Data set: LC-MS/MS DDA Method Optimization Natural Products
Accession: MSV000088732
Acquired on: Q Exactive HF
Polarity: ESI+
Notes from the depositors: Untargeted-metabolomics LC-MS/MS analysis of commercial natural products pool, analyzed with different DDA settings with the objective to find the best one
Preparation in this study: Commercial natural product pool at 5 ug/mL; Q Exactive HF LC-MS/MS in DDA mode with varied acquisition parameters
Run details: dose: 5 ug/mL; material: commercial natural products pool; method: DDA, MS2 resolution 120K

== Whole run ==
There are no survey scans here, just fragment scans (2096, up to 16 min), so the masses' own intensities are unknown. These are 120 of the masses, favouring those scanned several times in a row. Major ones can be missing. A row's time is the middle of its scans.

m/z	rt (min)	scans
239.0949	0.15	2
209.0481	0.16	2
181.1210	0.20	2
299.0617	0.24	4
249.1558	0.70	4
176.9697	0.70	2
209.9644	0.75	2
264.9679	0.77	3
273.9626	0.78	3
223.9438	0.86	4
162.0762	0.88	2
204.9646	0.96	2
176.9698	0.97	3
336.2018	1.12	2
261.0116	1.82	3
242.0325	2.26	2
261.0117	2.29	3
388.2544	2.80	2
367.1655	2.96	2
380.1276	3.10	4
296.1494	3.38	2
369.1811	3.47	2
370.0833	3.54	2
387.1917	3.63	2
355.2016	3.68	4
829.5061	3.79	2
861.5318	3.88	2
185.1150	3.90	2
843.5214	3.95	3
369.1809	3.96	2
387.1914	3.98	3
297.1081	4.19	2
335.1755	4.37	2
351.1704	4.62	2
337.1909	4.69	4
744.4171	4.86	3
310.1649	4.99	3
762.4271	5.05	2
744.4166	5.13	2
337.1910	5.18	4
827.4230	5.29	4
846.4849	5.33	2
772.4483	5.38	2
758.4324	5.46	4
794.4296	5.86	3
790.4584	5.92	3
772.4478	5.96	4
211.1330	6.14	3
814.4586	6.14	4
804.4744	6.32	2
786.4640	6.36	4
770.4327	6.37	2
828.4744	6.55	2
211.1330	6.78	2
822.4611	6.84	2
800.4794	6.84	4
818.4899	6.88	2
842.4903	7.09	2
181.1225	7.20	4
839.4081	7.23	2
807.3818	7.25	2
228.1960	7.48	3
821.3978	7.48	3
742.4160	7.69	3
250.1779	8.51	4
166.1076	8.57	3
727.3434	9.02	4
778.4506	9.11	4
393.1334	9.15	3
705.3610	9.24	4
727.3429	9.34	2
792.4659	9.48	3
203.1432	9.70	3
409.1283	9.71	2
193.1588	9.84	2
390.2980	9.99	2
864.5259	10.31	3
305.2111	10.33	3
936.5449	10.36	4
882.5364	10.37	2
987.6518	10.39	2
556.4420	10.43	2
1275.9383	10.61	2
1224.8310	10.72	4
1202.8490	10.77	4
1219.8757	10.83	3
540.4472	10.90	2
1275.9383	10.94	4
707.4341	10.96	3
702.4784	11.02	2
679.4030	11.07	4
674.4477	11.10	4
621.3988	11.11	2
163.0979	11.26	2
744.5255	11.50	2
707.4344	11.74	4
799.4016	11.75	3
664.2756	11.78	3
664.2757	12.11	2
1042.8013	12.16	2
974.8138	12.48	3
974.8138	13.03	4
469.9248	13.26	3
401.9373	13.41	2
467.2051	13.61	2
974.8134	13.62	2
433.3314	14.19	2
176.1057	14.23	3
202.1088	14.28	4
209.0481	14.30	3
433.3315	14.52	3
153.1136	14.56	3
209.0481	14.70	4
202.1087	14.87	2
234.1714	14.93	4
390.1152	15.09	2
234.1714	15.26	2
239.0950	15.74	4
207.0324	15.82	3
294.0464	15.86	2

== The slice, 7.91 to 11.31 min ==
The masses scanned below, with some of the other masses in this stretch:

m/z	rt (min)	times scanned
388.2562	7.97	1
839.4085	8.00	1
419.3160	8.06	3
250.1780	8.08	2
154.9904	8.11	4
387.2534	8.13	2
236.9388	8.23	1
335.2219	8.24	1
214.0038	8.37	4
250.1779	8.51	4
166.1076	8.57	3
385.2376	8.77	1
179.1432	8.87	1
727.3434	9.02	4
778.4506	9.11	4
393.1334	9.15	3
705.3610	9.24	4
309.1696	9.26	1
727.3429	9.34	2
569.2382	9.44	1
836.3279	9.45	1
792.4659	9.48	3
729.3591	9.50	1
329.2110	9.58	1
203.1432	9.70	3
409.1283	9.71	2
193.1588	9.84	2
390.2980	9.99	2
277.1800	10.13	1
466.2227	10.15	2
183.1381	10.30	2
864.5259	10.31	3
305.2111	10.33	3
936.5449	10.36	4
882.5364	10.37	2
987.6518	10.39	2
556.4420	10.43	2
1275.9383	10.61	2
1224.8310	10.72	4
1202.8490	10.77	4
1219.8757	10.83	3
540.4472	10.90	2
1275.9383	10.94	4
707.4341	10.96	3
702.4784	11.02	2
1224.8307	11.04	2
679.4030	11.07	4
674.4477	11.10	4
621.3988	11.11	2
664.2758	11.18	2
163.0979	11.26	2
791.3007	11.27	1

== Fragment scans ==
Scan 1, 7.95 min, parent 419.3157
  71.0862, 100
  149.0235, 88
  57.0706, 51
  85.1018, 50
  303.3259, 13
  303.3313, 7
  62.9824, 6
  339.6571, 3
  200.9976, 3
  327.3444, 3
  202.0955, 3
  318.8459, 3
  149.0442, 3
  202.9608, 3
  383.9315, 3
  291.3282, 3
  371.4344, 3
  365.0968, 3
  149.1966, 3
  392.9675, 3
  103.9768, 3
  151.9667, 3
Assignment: Ion C26H43O4+, likely [M+H]+ of C26H42O4; structure open. Estimated probability 0.95.
Peaks: 57.0706 = C4H9+; 71.0862 = C5H11+; 85.1018 = C6H13+; 149.0235 = C8H5O3+

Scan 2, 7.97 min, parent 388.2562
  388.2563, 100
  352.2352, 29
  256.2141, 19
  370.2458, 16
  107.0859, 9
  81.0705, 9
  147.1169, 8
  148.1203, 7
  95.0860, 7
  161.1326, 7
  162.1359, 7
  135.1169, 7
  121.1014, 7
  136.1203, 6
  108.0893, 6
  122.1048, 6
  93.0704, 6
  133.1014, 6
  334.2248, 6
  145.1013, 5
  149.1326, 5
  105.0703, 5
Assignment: Ion formula C24H35O4+; adduct and structure open. The selected precursor is its M+1 isotope peak.

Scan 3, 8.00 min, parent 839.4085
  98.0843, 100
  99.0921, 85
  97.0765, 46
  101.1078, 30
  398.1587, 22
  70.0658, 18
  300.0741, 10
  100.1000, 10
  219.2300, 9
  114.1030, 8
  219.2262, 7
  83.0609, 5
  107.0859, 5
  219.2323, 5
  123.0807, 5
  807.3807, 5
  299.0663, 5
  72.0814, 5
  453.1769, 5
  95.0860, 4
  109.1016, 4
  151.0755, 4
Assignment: [M+H]+ of C43H58N4O13; a weak lead is COC1C=COC2(C)Oc3c(C)c(O)c4c(O)c(c(C=NN5CCN(C)CC5)c(O)c4c3C2=O)NC(=O)C(CO)=CC=CC(C)C(O)C(C)C(O)C(C)C(OC(C)=O)C1C or something close to it. Estimated probability 0.52.
Peaks: 70.0658 = C4H8N+; 72.0814 = C4H10N+; 83.0609 = C4H7N2+; 95.0860 = C7H11+; 97.0765 = C5H9N2+; 99.0921 = C5H11N2+; 101.1078 = C5H13N2+; 107.0859 = C8H11+; 109.1016 = C8H13+; 114.1030 = C5H12N3+; 123.0807 = C8H11O+; 151.0755 = C9H11O2+; 299.0663 = C15H11N2O5+; 300.0741 = C15H12N2O5+•; 398.1587 = C20H22N4O5+•; 807.3807 = C42H55N4O12+ (loss of CH4O)

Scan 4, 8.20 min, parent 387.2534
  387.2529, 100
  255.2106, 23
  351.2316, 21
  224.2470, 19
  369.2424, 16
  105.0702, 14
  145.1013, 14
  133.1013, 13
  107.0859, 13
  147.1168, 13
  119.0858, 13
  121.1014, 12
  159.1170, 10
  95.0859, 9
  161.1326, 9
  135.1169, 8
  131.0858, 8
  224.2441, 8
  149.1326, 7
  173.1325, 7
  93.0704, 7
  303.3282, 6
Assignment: [M+H]+ of C24H34O4; best candidate, uncertain: Bufalin, CC12CCC(O)CC1CCC1C2CCC2(C)C(c3ccc(=O)oc3)CCC12O. Estimated probability 0.66. Class: Steroids and steroid derivatives.
Chance of each structure for C24H34O4 [M+H]+: Bufalin, CC12CCC(O)CC1CCC1C2CCC2(C)C(c3ccc(=O)oc3)CCC12O, p=0.66; CC12CCC(O)CC1CCC1C2CCC2(C)C3CCC12OC=C3C=CC(=O)O, p=0.05; CC12CCC(O)CC1CCC1C2CCC2(C)C1CC(O)C2c1ccc(=O)oc1, p=0.04; other, p=0.25
Peaks: 93.0704 = C7H9+; 95.0859 = C7H11+; 105.0702 = C8H9+; 107.0859 = C8H11+; 119.0858 = C9H11+; 121.1014 = C9H13+; 131.0858 = C10H11+; 133.1013 = C10H13+; 135.1169 = C10H15+; 145.1013 = C11H13+; 147.1168 = C11H15+; 149.1326 = C11H17+; 159.1170 = C12H15+; 161.1326 = C12H17+; 173.1325 = C13H17+; 255.2106 = C19H27+ (loss of C5H8O4); 351.2316 = C24H31O2+ (loss of 2 H2O); 369.2424 = C24H33O3+ (loss of H2O); 387.2529 = precursor

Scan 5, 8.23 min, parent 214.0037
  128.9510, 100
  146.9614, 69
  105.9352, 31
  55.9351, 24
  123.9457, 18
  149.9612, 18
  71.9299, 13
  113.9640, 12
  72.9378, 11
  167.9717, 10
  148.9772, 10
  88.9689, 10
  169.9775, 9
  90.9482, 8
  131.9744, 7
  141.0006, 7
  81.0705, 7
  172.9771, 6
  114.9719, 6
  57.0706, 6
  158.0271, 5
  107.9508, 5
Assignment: Reads as inorganic or metal-containing ion. Estimated probability 0.80.

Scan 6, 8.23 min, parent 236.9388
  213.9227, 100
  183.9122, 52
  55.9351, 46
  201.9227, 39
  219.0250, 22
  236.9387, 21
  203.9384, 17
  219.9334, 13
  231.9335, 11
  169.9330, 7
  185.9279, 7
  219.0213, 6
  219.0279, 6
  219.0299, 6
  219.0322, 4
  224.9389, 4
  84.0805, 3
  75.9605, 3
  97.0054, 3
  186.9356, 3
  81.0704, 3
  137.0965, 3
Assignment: Reads as inorganic or metal-containing ion. Estimated probability 0.80.

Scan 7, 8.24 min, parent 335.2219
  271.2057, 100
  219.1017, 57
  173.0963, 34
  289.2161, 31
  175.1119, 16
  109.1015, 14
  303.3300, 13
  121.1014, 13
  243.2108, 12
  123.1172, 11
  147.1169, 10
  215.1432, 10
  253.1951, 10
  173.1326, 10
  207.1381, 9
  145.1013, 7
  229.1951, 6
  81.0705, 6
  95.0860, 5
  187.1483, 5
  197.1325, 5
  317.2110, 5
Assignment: Ion C20H31O4+, likely [M+H]+ of C20H30O4; structure open. Estimated probability 0.87.
Peaks: 81.0705 = C6H9+; 95.0860 = C7H11+; 109.1015 = C8H13+; 121.1014 = C9H13+; 123.1172 = C9H15+; 145.1013 = C11H13+ (loss of C9H18O4); 147.1169 = C11H15+ (loss of C9H16O4); 173.0963 = C12H13O+ (loss of C8H18O3); 173.1326 = C13H17+ (loss of C7H14O4); 175.1119 = C12H15O+ (loss of C8H16O3); 187.1483 = C14H19+ (loss of C6H12O4); 207.1381 = C13H19O2+ (loss of C7H12O2); 215.1432 = C15H19O+ (loss of C5H12O3); 219.1017 = C13H15O3+ (loss of C7H16O); 229.1951 = C17H25+ (loss of C3H6O4); 243.2108 = C18H27+ (loss of C2H4O4); 253.1951 = C19H25+; 271.2057 = C19H27O+ (loss of CH2O2 + H2O); 289.2161 = C19H29O2+ (loss of CH2O2); 317.2110 = C20H29O3+ (loss of H2O)

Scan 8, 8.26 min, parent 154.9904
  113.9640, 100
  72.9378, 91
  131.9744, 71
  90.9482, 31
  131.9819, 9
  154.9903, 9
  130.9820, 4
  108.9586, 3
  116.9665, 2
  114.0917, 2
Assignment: Reads as inorganic or metal-containing ion. Estimated probability 0.80.

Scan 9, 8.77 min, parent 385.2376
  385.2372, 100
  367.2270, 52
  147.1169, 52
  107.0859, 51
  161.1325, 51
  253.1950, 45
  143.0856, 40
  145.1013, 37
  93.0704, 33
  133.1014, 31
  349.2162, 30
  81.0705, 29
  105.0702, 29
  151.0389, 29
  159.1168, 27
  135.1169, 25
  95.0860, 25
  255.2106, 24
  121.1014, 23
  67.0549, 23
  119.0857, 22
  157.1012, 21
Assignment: Ion C24H33O4+, likely [M+H]+ of C24H32O4; structure open. Estimated probability 0.94. Class: Steroids and steroid derivatives.
Chance of each structure: Resibufogenin, CC12CCC(O)CC1CCC1C2CCC2(C)C(c3ccc(=O)oc3)CC3OC312 as [M+H]+, p=0.28; CC12CCC(O)CC1CCC1C2CCC2(C)C(C34C=CC(=O)OC3O4)CCC12O as [M+H-H2O]+, p=0.06; CC12CCC(O)CC1CCC1C2CCC2(C)C(O)(c3ccc(=O)oc3)CCC12O as [M+H-H2O]+, p=0.06; CC1CC2C(CCC3CC(O)CCC32C)C23OC2CC(c2ccc(=O)oc2)C13 as [M+H]+, p=0.04; other, p=0.56
Peaks: 67.0549 = C5H7+; 81.0705 = C6H9+; 93.0704 = C7H9+; 95.0860 = C7H11+; 105.0702 = C8H9+; 107.0859 = C8H11+; 119.0857 = C9H11+; 121.1014 = C9H13+; 133.1014 = C10H13+; 135.1169 = C10H15+; 143.0856 = C11H11+; 145.1013 = C11H13+; 147.1169 = C11H15+; 151.0389 = C8H7O3+; 157.1012 = C12H13+; 159.1168 = C12H15+; 161.1325 = C12H17+; 253.1950 = C19H25+ (loss of C5H8O4); 255.2106 = C19H27+ (loss of C5H6O4); 349.2162 = C24H29O2+ (loss of 2 H2O); 367.2270 = C24H31O3+ (loss of H2O); 385.2372 = precursor

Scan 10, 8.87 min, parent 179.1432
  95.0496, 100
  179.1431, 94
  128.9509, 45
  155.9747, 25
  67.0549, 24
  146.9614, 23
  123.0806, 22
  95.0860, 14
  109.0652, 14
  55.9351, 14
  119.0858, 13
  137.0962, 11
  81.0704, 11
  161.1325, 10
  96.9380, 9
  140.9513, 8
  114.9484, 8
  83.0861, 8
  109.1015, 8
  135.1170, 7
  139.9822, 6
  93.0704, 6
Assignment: Ion formula C12H19O+; adduct and structure open. Estimated probability 1.00.
Chance of each structure for C12H18O [M+H]+: CCCCCCCC1=CC=CC1=O (in silico), p=0.07; 3a,7,7-trimethyl-4,5,6,7a-tetrahydroinden-1-one, CC1(C)CCCC2(C)C=CC(=O)C12, p=0.03; other, p=0.90
Peaks: 67.0549 = C5H7+ (loss of C7H12O); 81.0704 = C6H9+ (loss of C6H10O); 83.0861 = C6H11+ (loss of C6H8O); 93.0704 = C7H9+ (loss of C5H10O); 95.0496 = C6H7O+ (loss of C6H12); 95.0860 = C7H11+ (loss of C5H8O); 109.0652 = C7H9O+ (loss of C5H10); 109.1015 = C8H13+ (loss of C4H6O); 119.0858 = C9H11+ (loss of C3H8O); 123.0806 = C8H11O+ (loss of C4H8); 135.1170 = C10H15+ (loss of C2H4O); 137.0962 = C9H13O+ (loss of C3H6); 161.1325 = C12H17+ (loss of H2O); 179.1431 = precursor

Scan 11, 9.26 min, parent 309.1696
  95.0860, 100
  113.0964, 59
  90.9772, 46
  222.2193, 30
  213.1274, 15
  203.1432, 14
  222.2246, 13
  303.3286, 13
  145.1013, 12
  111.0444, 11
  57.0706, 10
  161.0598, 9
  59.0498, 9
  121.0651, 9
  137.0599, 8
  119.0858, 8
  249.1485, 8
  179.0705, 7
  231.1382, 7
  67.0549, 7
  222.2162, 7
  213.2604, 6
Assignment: Ion C17H25O5+, likely [M+H]+ of C17H24O5; structure open. Estimated probability 0.90.
Chance of each structure for C17H24O5 [M+H]+: CC(=O)OC1C=C2COC(=O)C2(O)C2(C)CCCC(C)(C)C12 (in silico), p=0.05; cinnamosmolide, CC(=O)OC1C=C2C(=O)OCC2(O)C2(C)CCCC(C)(C)C12, p=0.05; CC(=O)OC12CC3(O)COC4C=C(C)CCC4(CO1)C3(C)C2, p=0.03; 15-decalonectrin, CC(=O)OC1CC2(C)C3(CO)CCC(C)=CC3OC1C21CO1, p=0.03; other, p=0.84
Peaks: 57.0706 = C4H9+; 59.0498 = C3H7O+; 67.0549 = C5H7+; 95.0860 = C7H11+; 111.0444 = C6H7O2+ (loss of C11H18O3); 113.0964 = C7H13O+ (loss of C10H12O4); 119.0858 = C9H11+ (loss of C8H14O5); 121.0651 = C8H9O+ (loss of C9H16O4); 137.0599 = C8H9O2+ (loss of C9H16O3); 145.1013 = C11H13+ (loss of C6H12O5); 161.0598 = C10H9O2+ (loss of C7H16O3); 179.0705 = C10H11O3+ (loss of C7H14O2); 203.1432 = C14H19O+ (loss of C3H6O4); 213.1274 = C15H17O+; 231.1382 = C15H19O2+ (loss of C2H6O3); 249.1485 = C15H21O3+ (loss of C2H4O2)

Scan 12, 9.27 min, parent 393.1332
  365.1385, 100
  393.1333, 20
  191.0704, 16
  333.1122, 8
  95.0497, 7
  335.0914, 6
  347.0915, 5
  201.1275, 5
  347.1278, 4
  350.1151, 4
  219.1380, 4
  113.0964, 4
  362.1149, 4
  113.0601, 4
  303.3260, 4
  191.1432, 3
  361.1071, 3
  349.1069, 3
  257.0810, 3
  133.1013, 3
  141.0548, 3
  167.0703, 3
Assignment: Ion formula C23H21O6+; adduct and structure open. Estimated probability 1.00.
Peaks: 95.0497 = C6H7O+; 113.0964 = C7H13O+; 191.0704 = C11H11O3+; 333.1122 = C21H17O4+ (loss of C2H4O2); 335.0914 = C20H15O5+ (loss of C3H6O); 347.0915 = C21H15O5+ (loss of C2H6O); 347.1278 = C22H19O4+ (loss of CH2O2); 365.1385 = C22H21O5+ (loss of CO); 393.1333 = precursor

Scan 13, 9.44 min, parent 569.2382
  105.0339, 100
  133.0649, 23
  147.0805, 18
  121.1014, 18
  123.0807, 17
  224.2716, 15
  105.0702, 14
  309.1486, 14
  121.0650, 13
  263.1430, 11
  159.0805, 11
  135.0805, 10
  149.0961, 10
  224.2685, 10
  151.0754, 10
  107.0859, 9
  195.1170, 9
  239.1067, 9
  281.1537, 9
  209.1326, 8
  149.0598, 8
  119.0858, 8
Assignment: Ion formula C31H37O10+; adduct and structure open. Estimated probability 1.00.
Peaks: 105.0339 = C7H5O+; 105.0702 = C8H9+; 107.0859 = C8H11+; 119.0858 = C9H11+; 121.0650 = C8H9O+; 121.1014 = C9H13+; 123.0807 = C8H11O+; 133.0649 = C9H9O+; 135.0805 = C9H11O+; 147.0805 = C10H11O+; 149.0598 = C9H9O2+; 149.0961 = C10H13O+; 151.0754 = C9H11O2+; 159.0805 = C11H11O+; 195.1170 = C15H15+; 209.1326 = C16H17+; 239.1067 = C16H15O2+; 263.1430 = C19H19O+; 281.1537 = C19H21O2+; 309.1486 = C20H21O3+

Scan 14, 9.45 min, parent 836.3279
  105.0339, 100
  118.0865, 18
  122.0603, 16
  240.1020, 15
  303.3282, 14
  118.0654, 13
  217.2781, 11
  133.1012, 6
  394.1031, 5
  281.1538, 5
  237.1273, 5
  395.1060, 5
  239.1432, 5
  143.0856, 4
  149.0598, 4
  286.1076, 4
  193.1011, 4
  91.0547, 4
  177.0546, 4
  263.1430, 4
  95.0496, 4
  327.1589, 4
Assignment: Ion formula C47H50NO13+; adduct and structure open. Estimated probability 1.00.
Peaks: 91.0547 = C7H7+; 105.0339 = C7H5O+; 118.0654 = C8H8N+; 118.0865 = C5H12NO2+; 122.0603 = C7H8NO+; 133.1012 = C10H13+; 143.0856 = C11H11+; 149.0598 = C9H9O2+; 177.0546 = C10H9O3+; 193.1011 = C15H13+; 237.1273 = C17H17O+; 239.1432 = C17H19O+; 240.1020 = C15H14NO2+; 263.1430 = C19H19O+; 281.1538 = C19H21O2+; 286.1076 = C16H16NO4+

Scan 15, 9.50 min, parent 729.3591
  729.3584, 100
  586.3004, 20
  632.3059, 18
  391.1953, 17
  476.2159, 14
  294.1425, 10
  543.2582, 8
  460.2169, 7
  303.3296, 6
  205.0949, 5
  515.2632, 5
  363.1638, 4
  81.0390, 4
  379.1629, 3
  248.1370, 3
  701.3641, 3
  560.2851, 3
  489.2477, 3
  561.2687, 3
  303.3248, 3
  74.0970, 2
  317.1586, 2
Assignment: Ion C37H50N6NaO8+, likely [M+Na]+ of C37H50N6O8; structure open. Estimated probability 0.92.
Chance of each structure for C37H50N6O8 [M+Na]+: CCCC=CC=CC(=O)NC(Cc1ccccc1)C(=O)NC1COC(=O)C2CCCN2C(=O)C(C)NC(=O)C(C)N(C)C(=O)C2CCCN2C1=O (in silico), p=0.17; other, p=0.83
Peaks: 74.0970 = C4H12N+; 205.0949 = C9H14N2NaO2+; 248.1370 = C11H19N3NaO2+; 294.1425 = C12H21N3NaO4+; 317.1586 = C14H22N4NaO3+; 363.1638 = C15H24N4NaO5+; 379.1629 = C20H24N2NaO4+; 391.1953 = C17H28N4NaO5+; 460.2169 = C20H31N5NaO6+; 560.2851 = C29H39N5NaO5+ (loss of C8H11NO3); 586.3004 = C31H41N5NaO5+ (loss of C6H9NO3); 632.3059 = C32H43N5NaO7+ (loss of C5H7NO); 701.3641 = C36H50N6NaO7+ (loss of CO); 729.3584 = precursor

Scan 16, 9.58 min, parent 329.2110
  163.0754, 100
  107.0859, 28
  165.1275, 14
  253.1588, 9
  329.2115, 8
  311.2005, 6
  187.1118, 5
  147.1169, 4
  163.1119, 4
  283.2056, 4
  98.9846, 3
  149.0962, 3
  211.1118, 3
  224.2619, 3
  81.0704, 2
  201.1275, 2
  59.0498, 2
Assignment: Ion formula C21H29O3+; adduct and structure open. Estimated probability 1.00.
Peaks: 107.0859 = C8H11+; 147.1169 = C11H15+ (loss of C10H14O3); 163.0754 = C10H11O2+ (loss of C11H18O); 165.1275 = C11H17O+ (loss of C10H12O2); 187.1118 = C13H15O+ (loss of C8H14O2); 253.1588 = C18H21O+ (loss of C3H8O2); 311.2005 = C21H27O2+ (loss of H2O); 329.2115 = precursor

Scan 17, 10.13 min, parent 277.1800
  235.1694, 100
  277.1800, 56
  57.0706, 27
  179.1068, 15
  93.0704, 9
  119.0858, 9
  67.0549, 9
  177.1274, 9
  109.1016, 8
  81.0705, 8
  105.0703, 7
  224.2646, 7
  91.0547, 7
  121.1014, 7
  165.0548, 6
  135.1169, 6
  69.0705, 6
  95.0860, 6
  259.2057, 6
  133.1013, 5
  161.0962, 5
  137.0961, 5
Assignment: Ion formula C17H25O3+; adduct and structure open. Estimated probability 1.00.
Peaks: 57.0706 = C4H9+; 67.0549 = C5H7+; 69.0705 = C5H9+; 81.0705 = C6H9+ (loss of C11H16O3); 91.0547 = C7H7+ (loss of C10H18O3); 93.0704 = C7H9+ (loss of C10H16O3); 95.0860 = C7H11+ (loss of C10H14O3); 105.0703 = C8H9+ (loss of C9H16O3); 109.1016 = C8H13+ (loss of C9H12O3); 119.0858 = C9H11+ (loss of C8H14O3); 121.1014 = C9H13+ (loss of C8H12O3); 133.1013 = C10H13+ (loss of C7H12O3); 135.1169 = C10H15+ (loss of C7H10O3); 137.0961 = C9H13O+ (loss of C8H12O2); 161.0962 = C11H13O+ (loss of C6H12O2); 165.0548 = C9H9O3+ (loss of C8H16); 177.1274 = C12H17O+ (loss of C5H8O2); 179.1068 = C11H15O2+ (loss of C6H10O); 235.1694 = C15H23O2+ (loss of C2H2O); 277.1800 = precursor

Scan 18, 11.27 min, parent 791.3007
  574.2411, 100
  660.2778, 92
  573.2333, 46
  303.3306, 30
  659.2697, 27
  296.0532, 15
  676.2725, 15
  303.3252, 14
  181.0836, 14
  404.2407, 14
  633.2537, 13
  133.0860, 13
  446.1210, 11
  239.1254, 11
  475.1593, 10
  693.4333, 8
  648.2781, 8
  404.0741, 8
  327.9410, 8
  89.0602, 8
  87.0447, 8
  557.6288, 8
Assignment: Low-mass fragments fit 133.0860 C6H13O3+, 89.0602 C4H9O2+. No confident formula. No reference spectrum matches.

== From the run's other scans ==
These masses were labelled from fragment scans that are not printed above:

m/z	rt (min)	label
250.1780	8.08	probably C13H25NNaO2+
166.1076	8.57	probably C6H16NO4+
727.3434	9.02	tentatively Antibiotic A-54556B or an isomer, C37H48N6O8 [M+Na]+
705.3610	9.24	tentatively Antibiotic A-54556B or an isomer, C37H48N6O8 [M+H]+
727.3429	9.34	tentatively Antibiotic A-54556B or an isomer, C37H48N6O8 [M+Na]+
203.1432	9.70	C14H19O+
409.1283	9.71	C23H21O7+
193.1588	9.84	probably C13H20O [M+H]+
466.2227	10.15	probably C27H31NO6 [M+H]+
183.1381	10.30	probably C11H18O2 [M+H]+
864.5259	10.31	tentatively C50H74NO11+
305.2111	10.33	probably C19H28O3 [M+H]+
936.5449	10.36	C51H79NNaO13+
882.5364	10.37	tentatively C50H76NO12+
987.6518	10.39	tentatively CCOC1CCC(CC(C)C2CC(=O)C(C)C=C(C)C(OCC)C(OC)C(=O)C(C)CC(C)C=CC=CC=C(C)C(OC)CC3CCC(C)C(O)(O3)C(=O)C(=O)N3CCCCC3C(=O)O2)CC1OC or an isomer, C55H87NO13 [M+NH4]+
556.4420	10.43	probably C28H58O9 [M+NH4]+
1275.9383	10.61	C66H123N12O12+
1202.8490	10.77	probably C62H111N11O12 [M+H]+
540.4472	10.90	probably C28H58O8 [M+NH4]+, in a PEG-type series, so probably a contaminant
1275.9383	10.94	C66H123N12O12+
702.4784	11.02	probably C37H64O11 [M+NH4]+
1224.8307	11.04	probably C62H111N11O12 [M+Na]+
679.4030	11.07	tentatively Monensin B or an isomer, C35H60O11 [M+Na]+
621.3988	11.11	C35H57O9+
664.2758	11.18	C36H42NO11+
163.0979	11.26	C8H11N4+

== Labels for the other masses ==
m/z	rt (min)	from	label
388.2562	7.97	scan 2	perhaps an isotope peak of C24H35O4+
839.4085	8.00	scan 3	tentatively COC1C=COC2(C)Oc3c(C)c(O)c4c(O)c(c(C=NN5CCN(C)CC5)c(O)c4c3C2=O)NC(=O)C(CO)=CC=CC(C)C(O)C(C)C(O)C(C)C(OC(C)=O)C1C or an isomer, C43H58N4O13 [M+H]+
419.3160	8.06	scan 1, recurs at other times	probably C26H42O4 [M+H]+ (perhaps background, or a peak's tail)
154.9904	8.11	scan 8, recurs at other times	probably an inorganic or metal-containing ion (perhaps background, or a peak's tail)
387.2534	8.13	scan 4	tentatively Bufalin, C24H34O4 [M+H]+
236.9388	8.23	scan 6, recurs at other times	probably an inorganic or metal-containing ion (perhaps background, or a peak's tail)
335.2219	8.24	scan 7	probably C20H30O4 [M+H]+
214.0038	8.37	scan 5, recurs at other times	probably an inorganic or metal-containing ion (perhaps background, or a peak's tail)
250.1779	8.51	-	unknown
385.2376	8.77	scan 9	probably C24H32O4 [M+H]+
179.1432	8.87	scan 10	C12H19O+
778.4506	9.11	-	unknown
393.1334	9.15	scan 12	C23H21O6+
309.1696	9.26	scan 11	probably C17H24O5 [M+H]+
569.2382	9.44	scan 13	C31H37O10+
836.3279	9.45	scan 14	C47H50NO13+
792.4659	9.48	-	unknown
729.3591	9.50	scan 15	probably C37H50N6O8 [M+Na]+
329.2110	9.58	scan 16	C21H29O3+
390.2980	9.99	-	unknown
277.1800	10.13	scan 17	C17H25O3+
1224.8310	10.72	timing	probably [M+Na]+ of the molecule that gives 1202.8490 (C62H111N11O12)
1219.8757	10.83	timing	probably [M+NH4]+ of the molecule that gives 1202.8490 (C62H111N11O12)
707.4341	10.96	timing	probably [M+Na]+ of the molecule that gives 702.4784 (C37H64O11)
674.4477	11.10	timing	probably [M+NH4]+ of the molecule that gives 679.4030 (tentatively Monensin B or an isomer)
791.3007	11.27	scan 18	unknown

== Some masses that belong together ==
- At 10.77 min, 3 masses probably come from one molecule, C62H111N11O12: 1202.8490 [M+H]+, 1224.8310 [M+Na]+ and 1219.8757 [M+NH4]+.
- At 11.02 min, 2 masses probably come from one molecule, C37H64O11: 702.4784 [M+NH4]+ and 707.4341 [M+Na]+.
- At 11.07 min, 2 masses probably come from one molecule, tentatively Monensin B or an isomer (C35H60O11): 679.4030 [M+Na]+ and 674.4477 [M+NH4]+.